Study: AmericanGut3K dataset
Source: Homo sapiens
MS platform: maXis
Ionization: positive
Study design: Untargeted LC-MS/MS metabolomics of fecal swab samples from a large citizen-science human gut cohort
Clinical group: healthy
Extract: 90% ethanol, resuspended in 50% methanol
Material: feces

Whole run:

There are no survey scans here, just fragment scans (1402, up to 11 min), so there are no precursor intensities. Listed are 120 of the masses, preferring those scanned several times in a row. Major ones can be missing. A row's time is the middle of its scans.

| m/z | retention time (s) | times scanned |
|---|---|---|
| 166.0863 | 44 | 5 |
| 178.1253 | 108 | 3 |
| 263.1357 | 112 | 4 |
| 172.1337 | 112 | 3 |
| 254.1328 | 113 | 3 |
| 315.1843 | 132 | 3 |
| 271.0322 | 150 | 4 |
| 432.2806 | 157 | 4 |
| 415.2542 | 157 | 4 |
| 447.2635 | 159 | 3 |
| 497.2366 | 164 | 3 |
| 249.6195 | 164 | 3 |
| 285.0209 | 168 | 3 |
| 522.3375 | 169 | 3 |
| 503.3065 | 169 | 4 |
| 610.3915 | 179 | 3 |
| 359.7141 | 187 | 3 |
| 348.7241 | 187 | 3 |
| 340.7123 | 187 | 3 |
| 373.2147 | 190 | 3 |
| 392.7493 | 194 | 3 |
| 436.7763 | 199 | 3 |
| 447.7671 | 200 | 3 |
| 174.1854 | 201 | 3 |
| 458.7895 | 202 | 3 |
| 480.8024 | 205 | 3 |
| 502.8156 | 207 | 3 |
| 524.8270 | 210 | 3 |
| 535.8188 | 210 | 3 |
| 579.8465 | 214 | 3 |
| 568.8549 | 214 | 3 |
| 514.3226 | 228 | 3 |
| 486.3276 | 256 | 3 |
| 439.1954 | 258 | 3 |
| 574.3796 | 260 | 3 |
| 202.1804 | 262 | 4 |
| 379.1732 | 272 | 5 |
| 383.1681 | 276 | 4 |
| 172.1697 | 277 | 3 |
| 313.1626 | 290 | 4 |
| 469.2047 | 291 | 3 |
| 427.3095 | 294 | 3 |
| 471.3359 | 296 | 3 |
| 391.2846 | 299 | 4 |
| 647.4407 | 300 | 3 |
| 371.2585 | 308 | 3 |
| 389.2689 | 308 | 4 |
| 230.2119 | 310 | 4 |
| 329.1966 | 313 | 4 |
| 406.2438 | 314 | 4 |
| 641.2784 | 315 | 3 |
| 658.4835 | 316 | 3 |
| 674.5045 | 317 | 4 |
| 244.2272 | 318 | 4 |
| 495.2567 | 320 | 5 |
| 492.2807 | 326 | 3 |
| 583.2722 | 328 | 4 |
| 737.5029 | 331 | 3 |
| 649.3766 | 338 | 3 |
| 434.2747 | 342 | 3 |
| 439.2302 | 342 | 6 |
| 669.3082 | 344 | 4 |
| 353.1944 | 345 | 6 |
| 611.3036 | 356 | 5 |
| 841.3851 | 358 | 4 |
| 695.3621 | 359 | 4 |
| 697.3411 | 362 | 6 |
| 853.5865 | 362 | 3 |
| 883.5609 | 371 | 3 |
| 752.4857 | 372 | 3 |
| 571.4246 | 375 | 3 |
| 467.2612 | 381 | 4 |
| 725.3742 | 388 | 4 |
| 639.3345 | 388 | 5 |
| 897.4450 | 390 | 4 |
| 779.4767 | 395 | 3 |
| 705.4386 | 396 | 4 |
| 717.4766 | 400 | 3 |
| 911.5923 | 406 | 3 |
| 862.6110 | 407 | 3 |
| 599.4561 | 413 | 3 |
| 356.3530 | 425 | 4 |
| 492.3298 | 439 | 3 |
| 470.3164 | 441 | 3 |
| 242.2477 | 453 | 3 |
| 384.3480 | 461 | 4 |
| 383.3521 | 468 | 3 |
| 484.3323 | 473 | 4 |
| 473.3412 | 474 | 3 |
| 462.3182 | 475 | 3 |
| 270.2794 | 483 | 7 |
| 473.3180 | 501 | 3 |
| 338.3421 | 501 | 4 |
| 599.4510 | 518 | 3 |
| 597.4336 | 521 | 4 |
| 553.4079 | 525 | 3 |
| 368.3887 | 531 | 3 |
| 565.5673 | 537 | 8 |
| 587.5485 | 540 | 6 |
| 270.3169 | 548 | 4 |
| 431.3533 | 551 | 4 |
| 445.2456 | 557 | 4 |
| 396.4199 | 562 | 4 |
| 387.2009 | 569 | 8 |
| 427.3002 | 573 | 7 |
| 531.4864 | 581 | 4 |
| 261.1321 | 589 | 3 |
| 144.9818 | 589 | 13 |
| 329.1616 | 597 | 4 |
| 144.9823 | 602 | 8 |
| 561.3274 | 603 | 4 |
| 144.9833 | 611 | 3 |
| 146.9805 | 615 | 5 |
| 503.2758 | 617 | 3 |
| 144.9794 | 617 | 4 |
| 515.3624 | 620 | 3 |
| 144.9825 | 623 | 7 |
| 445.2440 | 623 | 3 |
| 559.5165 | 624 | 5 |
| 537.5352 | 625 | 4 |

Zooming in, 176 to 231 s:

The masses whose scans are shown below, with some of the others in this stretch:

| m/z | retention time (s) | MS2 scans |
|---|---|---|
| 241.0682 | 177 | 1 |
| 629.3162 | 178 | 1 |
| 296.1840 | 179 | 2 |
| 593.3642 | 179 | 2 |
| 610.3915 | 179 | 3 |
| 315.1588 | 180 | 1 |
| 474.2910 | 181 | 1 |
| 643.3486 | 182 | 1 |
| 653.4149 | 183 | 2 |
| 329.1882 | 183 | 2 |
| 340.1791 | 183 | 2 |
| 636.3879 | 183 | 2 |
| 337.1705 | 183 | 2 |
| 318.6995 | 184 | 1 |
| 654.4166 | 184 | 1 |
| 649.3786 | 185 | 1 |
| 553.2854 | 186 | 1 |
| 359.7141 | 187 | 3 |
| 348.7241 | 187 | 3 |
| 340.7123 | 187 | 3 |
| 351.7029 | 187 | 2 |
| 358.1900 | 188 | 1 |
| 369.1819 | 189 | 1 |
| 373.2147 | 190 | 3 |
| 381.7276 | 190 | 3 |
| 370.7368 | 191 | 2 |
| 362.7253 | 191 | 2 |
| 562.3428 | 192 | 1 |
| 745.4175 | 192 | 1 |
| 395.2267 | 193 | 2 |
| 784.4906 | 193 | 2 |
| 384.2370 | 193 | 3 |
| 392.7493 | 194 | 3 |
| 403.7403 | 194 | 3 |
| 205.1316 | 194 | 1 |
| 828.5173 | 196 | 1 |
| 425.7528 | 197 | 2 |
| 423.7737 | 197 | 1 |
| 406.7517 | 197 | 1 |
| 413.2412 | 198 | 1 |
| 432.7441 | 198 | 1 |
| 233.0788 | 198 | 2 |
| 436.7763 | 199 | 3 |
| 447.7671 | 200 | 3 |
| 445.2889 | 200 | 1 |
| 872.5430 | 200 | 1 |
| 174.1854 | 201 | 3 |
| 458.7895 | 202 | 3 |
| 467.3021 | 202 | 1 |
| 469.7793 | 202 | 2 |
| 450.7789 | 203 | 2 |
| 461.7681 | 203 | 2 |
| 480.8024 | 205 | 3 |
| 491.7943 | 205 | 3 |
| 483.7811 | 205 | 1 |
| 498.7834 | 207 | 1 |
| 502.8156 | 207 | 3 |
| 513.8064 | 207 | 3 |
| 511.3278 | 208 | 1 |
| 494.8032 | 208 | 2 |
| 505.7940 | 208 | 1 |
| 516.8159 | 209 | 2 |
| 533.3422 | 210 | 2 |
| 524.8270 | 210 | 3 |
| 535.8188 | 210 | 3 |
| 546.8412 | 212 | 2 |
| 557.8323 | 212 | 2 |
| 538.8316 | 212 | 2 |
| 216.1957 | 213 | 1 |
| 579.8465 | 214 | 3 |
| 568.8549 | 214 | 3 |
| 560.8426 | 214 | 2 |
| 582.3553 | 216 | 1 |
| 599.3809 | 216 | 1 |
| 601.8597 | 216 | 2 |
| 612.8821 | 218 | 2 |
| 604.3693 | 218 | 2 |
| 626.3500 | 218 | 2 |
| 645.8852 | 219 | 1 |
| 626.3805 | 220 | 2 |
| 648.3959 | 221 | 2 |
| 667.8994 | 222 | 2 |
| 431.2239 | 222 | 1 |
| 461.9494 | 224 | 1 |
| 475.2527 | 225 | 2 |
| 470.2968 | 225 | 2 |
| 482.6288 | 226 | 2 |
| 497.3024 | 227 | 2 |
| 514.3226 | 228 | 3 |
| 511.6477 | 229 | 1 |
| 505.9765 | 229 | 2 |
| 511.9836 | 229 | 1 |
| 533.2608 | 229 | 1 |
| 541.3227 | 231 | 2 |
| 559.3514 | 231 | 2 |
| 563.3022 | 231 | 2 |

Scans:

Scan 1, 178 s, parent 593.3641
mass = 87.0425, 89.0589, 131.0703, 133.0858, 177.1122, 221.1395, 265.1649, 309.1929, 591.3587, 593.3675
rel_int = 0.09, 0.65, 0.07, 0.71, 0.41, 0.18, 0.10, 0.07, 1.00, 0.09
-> By mass alone: 131.0703 C6H11O3+, 89.0589 C4H9O2+.

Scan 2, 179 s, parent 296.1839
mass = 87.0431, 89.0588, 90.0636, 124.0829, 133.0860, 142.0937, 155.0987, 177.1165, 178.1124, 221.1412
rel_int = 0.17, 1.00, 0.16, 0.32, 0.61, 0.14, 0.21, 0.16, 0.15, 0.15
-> Best ion formula, uncertain: C16H26NO4+. This scan alone may not settle the call. Confidence 0.77.
Annotated peaks:
87.0431 C4H7O2+

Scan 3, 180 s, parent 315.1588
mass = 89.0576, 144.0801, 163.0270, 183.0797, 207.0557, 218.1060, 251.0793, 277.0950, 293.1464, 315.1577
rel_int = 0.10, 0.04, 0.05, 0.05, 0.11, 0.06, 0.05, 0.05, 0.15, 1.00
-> Best ion formula, uncertain: C19H23O4+. This scan alone may not settle the call.

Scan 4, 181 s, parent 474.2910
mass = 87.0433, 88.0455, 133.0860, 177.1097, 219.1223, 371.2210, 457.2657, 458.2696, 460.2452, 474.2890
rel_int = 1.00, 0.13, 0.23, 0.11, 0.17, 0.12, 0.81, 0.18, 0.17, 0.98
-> Best ion formula, uncertain: C20H44NO11+. Another ion of the same compound would help confirm this. Confidence 0.87.
Annotated peaks:
474.2890 C20H44NO11+ precursor
457.2657 C20H41O11+ loss of NH3
219.1223 C10H19O5+
133.0860 C6H13O3+
87.0433 C4H7O2+

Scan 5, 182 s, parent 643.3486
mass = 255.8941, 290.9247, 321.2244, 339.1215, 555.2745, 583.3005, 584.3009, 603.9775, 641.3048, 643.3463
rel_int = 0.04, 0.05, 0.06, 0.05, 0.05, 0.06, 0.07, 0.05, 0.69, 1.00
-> Best ion formula, uncertain: C27H56NaO15+. Another ion of the same compound would help confirm this.

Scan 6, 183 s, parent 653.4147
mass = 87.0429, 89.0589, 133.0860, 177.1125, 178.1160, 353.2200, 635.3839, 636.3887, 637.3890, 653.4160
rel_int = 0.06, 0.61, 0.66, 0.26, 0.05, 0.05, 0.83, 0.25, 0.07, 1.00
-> By mass alone: 133.0860 C6H13O3+, 89.0589 C4H9O2+, 87.0429 C4H7O2+.

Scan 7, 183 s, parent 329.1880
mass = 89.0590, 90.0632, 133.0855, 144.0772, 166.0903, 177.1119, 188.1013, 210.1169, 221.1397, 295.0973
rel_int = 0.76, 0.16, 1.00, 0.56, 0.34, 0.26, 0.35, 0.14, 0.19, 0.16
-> Best ion formula, uncertain: C19H25N2O3+. This scan alone may not settle the call. Confidence 0.77.

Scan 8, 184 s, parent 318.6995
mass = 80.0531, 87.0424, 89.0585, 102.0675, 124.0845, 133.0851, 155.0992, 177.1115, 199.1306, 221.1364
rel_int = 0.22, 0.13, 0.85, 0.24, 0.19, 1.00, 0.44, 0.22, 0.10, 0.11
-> By mass alone: 89.0585 C4H9O2+.

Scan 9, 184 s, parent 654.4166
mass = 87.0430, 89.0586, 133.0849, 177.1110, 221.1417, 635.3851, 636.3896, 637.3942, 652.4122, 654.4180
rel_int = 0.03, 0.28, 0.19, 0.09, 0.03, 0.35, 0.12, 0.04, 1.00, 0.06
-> [M+NH4]+ of C28H58O15; best candidate, uncertain: HO-PEG14-OH, OCCOCCOCCOCCOCCOCCOCCOCCOCCOCCOCCOCCOCCOCCO. What was isolated is the M+2 isotope of that ion. Confidence 0.55.

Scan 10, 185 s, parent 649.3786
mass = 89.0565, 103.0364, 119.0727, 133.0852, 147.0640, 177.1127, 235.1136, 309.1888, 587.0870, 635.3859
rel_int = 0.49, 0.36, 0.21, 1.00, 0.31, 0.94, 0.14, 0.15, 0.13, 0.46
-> Best ion formula, uncertain: C32H57O13+.

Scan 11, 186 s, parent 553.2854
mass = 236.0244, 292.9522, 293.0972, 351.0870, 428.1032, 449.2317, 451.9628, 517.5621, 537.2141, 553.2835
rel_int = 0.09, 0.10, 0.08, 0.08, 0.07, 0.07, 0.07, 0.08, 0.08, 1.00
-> Best ion formula, uncertain: C23H46NaO13+. Another ion of the same compound would help confirm this.

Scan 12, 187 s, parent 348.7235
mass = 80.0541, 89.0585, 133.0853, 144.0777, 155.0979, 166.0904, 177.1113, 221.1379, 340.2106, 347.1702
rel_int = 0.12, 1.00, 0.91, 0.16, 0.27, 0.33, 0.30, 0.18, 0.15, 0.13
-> By mass alone: 89.0585 C4H9O2+.

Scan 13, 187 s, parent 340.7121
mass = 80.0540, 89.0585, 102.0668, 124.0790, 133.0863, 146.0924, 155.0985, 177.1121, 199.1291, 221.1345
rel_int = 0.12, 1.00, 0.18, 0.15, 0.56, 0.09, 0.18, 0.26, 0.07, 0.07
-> By mass alone: 133.0863 C6H13O3+, 89.0585 C4H9O2+.

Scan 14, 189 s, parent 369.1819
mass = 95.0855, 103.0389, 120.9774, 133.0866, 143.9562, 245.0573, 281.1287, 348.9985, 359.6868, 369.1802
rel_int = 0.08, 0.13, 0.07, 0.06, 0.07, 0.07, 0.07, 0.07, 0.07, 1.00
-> [M+H]+ of C21H24N2O4; best candidate, uncertain: Cyclarbamate, O=C(Nc1ccccc1)OCC1(COC(=O)Nc2ccccc2)CCCC1.

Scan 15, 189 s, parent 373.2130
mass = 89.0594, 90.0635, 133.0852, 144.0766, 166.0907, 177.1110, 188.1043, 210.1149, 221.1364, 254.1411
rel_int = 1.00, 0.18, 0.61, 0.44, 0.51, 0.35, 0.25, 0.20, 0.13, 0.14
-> Reads as magnesium adduct ion (MgC11H33N4O8+). Confidence 0.58.

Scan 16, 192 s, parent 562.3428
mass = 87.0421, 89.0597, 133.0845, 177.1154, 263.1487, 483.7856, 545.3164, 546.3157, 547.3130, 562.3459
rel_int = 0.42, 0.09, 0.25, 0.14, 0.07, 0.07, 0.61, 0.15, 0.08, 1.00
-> Best ion formula, uncertain: C24H52NO13+.

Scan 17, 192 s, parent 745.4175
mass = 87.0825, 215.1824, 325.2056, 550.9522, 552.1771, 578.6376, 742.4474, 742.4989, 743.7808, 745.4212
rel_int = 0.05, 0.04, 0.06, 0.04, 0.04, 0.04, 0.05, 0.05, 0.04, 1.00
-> Best ion formula, uncertain: C32H66NaO17+. This scan alone may not settle the call.

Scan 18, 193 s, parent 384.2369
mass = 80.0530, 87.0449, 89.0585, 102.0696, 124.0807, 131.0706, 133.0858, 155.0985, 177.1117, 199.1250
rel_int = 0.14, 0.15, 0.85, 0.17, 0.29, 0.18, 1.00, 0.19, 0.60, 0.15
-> Best ion formula, uncertain: C20H34NO6+. This scan alone may not settle the call. Confidence 0.85.
Annotated peaks:
177.1117 C8H17O4+
133.0858 C6H13O3+
131.0706 C6H11O3+
89.0585 C4H9O2+
87.0449 C4H7O2+

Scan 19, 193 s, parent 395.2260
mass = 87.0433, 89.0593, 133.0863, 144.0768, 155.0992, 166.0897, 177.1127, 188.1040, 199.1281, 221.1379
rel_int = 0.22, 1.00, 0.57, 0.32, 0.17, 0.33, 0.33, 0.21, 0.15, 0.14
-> By mass alone: 133.0863 C6H13O3+, 89.0593 C4H9O2+, 87.0433 C4H7O2+.

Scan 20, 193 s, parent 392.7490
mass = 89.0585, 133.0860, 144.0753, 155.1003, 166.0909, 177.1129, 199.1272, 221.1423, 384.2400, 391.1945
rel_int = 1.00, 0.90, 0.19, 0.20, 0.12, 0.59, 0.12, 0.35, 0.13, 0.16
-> By mass alone: 133.0860 C6H13O3+, 89.0585 C4H9O2+.

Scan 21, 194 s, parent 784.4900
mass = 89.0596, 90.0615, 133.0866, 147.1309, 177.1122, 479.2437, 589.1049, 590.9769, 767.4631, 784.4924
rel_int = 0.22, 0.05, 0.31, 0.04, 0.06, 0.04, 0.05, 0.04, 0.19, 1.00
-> Likely HO-PEG17-OH, OCCOCCOCCOCCOCCOCCOCCOCCOCCOCCOCCOCCOCCOCCOCCOCCOCCO (C34H70O18, [M+NH4]+). Confidence 0.83.
Chance of each structure for C34H70O18 [M+NH4]+:
83% HO-PEG17-OH, OCCOCCOCCOCCOCCOCCOCCOCCOCCOCCOCCOCCOCCOCCOCCOCCOCCO
17% other
Annotated peaks:
784.4924 C34H74NO18+ precursor
767.4631 C34H71O18+ loss of NH3
177.1122 C8H17O4+ (*CCOCCOCCOCCO)
133.0866 C6H13O3+ (*CCOCCOCCO)
89.0596 C4H9O2+ (*CCOCCO)

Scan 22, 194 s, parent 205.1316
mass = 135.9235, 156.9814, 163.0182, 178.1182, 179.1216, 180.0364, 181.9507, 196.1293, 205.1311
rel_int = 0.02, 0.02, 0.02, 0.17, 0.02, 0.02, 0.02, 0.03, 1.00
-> Composition C10H18N2NaO+; not identified further. This scan alone may not settle the call.

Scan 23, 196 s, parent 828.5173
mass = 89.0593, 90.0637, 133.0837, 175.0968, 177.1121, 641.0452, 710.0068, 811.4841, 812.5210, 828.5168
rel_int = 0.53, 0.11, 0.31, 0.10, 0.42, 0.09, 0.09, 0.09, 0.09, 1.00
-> Likely OCCOCCOCCOCCOCCOCCOCCOCCOCCOCCOCCOCCOCCOCCOCCOCCOCCOCCO (C36H74O19, [M+NH4]+).

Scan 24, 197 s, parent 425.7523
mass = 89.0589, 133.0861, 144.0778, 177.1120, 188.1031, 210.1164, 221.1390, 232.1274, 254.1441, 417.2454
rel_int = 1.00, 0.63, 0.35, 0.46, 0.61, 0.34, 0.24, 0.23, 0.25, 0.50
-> By mass alone: 133.0861 C6H13O3+, 89.0589 C4H9O2+.

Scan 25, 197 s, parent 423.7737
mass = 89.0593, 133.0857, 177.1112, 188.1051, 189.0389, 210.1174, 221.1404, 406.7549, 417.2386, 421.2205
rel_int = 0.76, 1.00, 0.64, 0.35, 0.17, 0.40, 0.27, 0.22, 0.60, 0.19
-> By mass alone: 89.0593 C4H9O2+.

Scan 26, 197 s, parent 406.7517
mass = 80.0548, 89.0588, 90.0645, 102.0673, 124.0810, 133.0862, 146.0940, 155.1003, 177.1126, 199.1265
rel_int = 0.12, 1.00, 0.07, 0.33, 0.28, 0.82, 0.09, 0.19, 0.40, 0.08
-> By mass alone: 133.0862 C6H13O3+, 89.0588 C4H9O2+.

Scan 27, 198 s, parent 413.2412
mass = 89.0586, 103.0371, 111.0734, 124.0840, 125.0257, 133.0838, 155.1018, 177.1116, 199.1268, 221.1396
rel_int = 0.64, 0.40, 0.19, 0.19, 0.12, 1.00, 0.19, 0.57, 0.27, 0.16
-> Reads as magnesium adduct ion (MgC15H39N3O6S+). Confidence 0.61.

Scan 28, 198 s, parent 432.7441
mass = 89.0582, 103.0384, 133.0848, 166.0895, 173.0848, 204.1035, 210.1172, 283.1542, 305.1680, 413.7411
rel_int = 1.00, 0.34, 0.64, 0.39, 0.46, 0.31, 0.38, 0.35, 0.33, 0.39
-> By mass alone: 103.0384 C4H7O3+.

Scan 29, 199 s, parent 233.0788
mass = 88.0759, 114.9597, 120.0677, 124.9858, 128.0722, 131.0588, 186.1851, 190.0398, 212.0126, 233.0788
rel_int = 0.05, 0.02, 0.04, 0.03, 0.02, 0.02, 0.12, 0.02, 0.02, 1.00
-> Best ion formula, uncertain: C11H14NaO4+. This scan alone may not settle the call.

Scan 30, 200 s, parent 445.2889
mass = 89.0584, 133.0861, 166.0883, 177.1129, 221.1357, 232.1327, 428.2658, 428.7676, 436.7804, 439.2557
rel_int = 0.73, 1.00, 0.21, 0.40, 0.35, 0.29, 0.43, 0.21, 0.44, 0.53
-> By mass alone: 133.0861 C6H13O3+.

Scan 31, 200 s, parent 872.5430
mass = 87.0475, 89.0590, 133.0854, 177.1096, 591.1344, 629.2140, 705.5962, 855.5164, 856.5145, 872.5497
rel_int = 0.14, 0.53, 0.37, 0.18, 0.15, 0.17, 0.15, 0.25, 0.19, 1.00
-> Neutral losses: NH3 to 855.5164. By mass alone: 89.0590 C4H9O2+.

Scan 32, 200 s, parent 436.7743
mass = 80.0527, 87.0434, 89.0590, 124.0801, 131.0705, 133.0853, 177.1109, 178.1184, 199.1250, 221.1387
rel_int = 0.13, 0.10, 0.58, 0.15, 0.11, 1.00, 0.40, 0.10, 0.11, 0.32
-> By mass alone: 131.0705 C6H11O3+, 89.0590 C4H9O2+, 87.0434 C4H7O2+.

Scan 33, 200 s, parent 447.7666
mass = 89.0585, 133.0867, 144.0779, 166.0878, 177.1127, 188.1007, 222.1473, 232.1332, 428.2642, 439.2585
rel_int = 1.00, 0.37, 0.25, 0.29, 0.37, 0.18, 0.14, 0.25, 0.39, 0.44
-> By mass alone: 133.0867 C6H13O3+, 89.0585 C4H9O2+.

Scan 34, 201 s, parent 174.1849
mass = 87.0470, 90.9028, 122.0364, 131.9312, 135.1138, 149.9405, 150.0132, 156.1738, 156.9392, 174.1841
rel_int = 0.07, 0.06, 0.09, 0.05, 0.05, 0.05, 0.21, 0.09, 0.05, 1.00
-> Best ion formula, uncertain: C10H24NO+.

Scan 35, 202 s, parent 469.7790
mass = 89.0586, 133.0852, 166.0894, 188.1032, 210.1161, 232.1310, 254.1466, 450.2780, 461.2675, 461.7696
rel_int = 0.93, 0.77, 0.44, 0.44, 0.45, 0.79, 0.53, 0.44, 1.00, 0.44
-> By mass alone: 89.0586 C4H9O2+.

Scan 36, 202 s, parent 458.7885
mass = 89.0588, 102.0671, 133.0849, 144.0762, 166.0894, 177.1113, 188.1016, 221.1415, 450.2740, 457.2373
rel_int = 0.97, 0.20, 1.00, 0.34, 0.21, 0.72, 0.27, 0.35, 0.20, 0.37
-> By mass alone: 144.0762 C5H10N3O2+, 89.0588 C4H9O2+.

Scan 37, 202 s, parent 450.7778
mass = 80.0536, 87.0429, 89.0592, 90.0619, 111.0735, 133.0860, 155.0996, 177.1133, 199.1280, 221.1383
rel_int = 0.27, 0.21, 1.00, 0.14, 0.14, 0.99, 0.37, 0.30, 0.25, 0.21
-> By mass alone: 133.0860 C6H13O3+, 89.0592 C4H9O2+, 87.0429 C4H7O2+.

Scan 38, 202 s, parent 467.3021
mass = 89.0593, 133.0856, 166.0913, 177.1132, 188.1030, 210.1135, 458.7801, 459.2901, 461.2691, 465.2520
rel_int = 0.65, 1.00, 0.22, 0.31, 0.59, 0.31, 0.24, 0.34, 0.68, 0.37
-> Best ion formula, uncertain: C26H43O7+. This scan alone may not settle the call. Much of the strong signal is not assigned to this ion.

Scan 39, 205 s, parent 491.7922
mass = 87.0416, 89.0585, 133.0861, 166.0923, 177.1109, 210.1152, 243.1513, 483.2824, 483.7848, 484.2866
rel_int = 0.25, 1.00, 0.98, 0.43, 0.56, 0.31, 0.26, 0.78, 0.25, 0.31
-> By mass alone: 133.0861 C6H13O3+, 89.0585 C4H9O2+.

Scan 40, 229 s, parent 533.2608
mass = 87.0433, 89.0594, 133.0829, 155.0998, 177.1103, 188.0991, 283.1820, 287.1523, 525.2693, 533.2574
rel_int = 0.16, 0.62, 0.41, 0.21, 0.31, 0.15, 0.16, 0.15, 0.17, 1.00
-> By mass alone: 89.0594 C4H9O2+, 87.0433 C4H7O2+.

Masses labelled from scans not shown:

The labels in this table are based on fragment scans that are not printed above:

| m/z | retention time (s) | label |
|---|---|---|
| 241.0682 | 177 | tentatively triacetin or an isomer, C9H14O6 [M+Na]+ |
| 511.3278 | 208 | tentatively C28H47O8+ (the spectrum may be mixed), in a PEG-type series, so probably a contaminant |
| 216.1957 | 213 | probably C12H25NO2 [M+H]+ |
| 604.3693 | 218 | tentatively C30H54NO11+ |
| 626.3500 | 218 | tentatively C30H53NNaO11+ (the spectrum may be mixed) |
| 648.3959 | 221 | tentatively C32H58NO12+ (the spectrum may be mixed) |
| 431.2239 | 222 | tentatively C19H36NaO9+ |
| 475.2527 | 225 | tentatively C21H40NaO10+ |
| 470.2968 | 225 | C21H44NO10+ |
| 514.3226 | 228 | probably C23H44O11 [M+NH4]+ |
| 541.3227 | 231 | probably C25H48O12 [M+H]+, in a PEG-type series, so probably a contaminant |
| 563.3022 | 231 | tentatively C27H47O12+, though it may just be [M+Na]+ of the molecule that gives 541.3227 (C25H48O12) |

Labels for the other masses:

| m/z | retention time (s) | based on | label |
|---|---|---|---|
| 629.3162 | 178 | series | probably an ethoxylated polymer, one of a series 44.026 Da apart in neutral mass |
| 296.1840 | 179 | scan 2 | tentatively C16H26NO4+ |
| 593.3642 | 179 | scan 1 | unknown |
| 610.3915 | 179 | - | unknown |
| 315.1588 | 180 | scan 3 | tentatively C19H23O4+ |
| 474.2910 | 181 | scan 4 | tentatively C20H44NO11+ |
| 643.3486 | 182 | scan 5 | tentatively C27H56NaO15+ |
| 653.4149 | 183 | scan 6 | unknown |
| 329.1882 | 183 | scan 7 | tentatively C19H25N2O3+ |
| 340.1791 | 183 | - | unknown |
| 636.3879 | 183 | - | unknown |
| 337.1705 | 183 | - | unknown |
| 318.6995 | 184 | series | probably an ethoxylated polymer, one of a series 44.026 Da apart in neutral mass |
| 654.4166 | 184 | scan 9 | perhaps an isotope peak of C28H62NO15+ |
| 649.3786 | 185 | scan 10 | tentatively C32H57O13+ |
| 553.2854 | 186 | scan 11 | tentatively C23H46NaO13+ |
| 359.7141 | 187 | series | probably an ethoxylated polymer, one of a series 44.026 Da apart in neutral mass |
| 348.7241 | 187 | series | probably an ethoxylated polymer, one of a series 44.026 Da apart in neutral mass |
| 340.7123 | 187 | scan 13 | unknown |
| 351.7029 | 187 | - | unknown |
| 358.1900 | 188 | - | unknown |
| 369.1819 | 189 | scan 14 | tentatively Cyclarbamate, C21H24N2O4 [M+H]+ |
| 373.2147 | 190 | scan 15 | probably a magnesium adduct ion |
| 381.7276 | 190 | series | probably an ethoxylated polymer, one of a series 44.026 Da apart in neutral mass |
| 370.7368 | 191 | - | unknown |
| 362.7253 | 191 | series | probably an ethoxylated polymer, one of a series 44.026 Da apart in neutral mass |
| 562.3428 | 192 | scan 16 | tentatively C24H52NO13+ |
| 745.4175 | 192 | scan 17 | tentatively C32H66NaO17+ |
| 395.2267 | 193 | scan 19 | unknown |
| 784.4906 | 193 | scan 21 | likely HO-PEG17-OH, C34H70O18 [M+NH4]+, usually a lab contaminant |
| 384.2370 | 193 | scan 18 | tentatively C20H34NO6+ |
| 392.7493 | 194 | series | probably an ethoxylated polymer, one of a series 44.026 Da apart in neutral mass |
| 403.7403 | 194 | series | probably an ethoxylated polymer, one of a series 44.026 Da apart in neutral mass |
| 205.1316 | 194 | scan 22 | probably C10H18N2NaO+ |
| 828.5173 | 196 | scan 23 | likely OCCOCCOCCOCCOCCOCCOCCOCCOCCOCCOCCOCCOCCOCCOCCOCCOCCOCCO, C36H74O19 [M+NH4]+, usually a lab contaminant |
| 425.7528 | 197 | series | probably an ethoxylated polymer, one of a series 44.026 Da apart in neutral mass |
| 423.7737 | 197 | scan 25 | unknown |
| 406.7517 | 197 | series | probably an ethoxylated polymer, one of a series 44.026 Da apart in neutral mass |
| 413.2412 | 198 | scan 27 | probably a magnesium adduct ion |
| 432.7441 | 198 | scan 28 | unknown |
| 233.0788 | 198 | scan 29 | tentatively C11H14NaO4+ |
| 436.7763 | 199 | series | probably an ethoxylated polymer, one of a series 44.026 Da apart in neutral mass |
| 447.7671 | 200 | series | probably an ethoxylated polymer, one of a series 44.026 Da apart in neutral mass |
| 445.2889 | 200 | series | probably an ethoxylated polymer, one of a series 44.026 Da apart in neutral mass |
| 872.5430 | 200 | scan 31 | unknown |
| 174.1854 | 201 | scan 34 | tentatively C10H24NO+ |
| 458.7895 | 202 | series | probably an ethoxylated polymer, one of a series 44.026 Da apart in neutral mass |
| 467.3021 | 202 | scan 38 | tentatively C26H43O7+ (the spectrum may be mixed), in a PEG-type series, so probably a contaminant |
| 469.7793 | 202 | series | probably an ethoxylated polymer, one of a series 44.026 Da apart in neutral mass |
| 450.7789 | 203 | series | probably an ethoxylated polymer, one of a series 44.026 Da apart in neutral mass |
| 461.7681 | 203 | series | probably an ethoxylated polymer, one of a series 44.026 Da apart in neutral mass |
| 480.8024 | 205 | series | probably an ethoxylated polymer, one of a series 44.026 Da apart in neutral mass |
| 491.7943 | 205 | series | probably an ethoxylated polymer, one of a series 44.026 Da apart in neutral mass |
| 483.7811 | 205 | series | probably an ethoxylated polymer, one of a series 44.026 Da apart in neutral mass |
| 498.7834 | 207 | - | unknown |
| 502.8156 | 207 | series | probably an ethoxylated polymer, one of a series 44.026 Da apart in neutral mass |
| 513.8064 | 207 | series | probably an ethoxylated polymer, one of a series 44.026 Da apart in neutral mass |
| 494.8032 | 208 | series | probably an ethoxylated polymer, one of a series 44.026 Da apart in neutral mass |
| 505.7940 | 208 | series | probably an ethoxylated polymer, one of a series 44.026 Da apart in neutral mass |
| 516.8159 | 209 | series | probably an ethoxylated polymer, one of a series 44.026 Da apart in neutral mass |
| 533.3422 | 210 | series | probably an ethoxylated polymer, one of a series 44.026 Da apart in neutral mass |
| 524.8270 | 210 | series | probably an ethoxylated polymer, one of a series 44.026 Da apart in neutral mass |
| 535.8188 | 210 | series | probably an ethoxylated polymer, one of a series 44.026 Da apart in neutral mass |
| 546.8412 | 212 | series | probably an ethoxylated polymer, one of a series 44.026 Da apart in neutral mass |
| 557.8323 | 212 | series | probably an ethoxylated polymer, one of a series 44.026 Da apart in neutral mass |
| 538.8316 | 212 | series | probably an ethoxylated polymer, one of a series 44.026 Da apart in neutral mass |
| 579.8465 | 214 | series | probably an ethoxylated polymer, one of a series 44.026 Da apart in neutral mass |
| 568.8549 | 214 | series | probably an ethoxylated polymer, one of a series 44.026 Da apart in neutral mass |
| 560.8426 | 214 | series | probably an ethoxylated polymer, one of a series 44.026 Da apart in neutral mass |
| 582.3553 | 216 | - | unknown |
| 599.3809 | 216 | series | probably an ethoxylated polymer, one of a series 44.026 Da apart in neutral mass |
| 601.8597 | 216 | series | probably an ethoxylated polymer, one of a series 44.026 Da apart in neutral mass |
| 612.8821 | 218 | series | probably an ethoxylated polymer, one of a series 44.026 Da apart in neutral mass |
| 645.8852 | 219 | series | probably an ethoxylated polymer, one of a series 44.026 Da apart in neutral mass |
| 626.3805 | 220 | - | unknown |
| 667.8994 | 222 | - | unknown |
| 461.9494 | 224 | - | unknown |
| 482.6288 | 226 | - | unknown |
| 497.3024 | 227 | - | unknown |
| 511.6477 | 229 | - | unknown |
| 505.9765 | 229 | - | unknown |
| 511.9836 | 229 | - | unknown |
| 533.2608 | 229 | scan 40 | unknown |
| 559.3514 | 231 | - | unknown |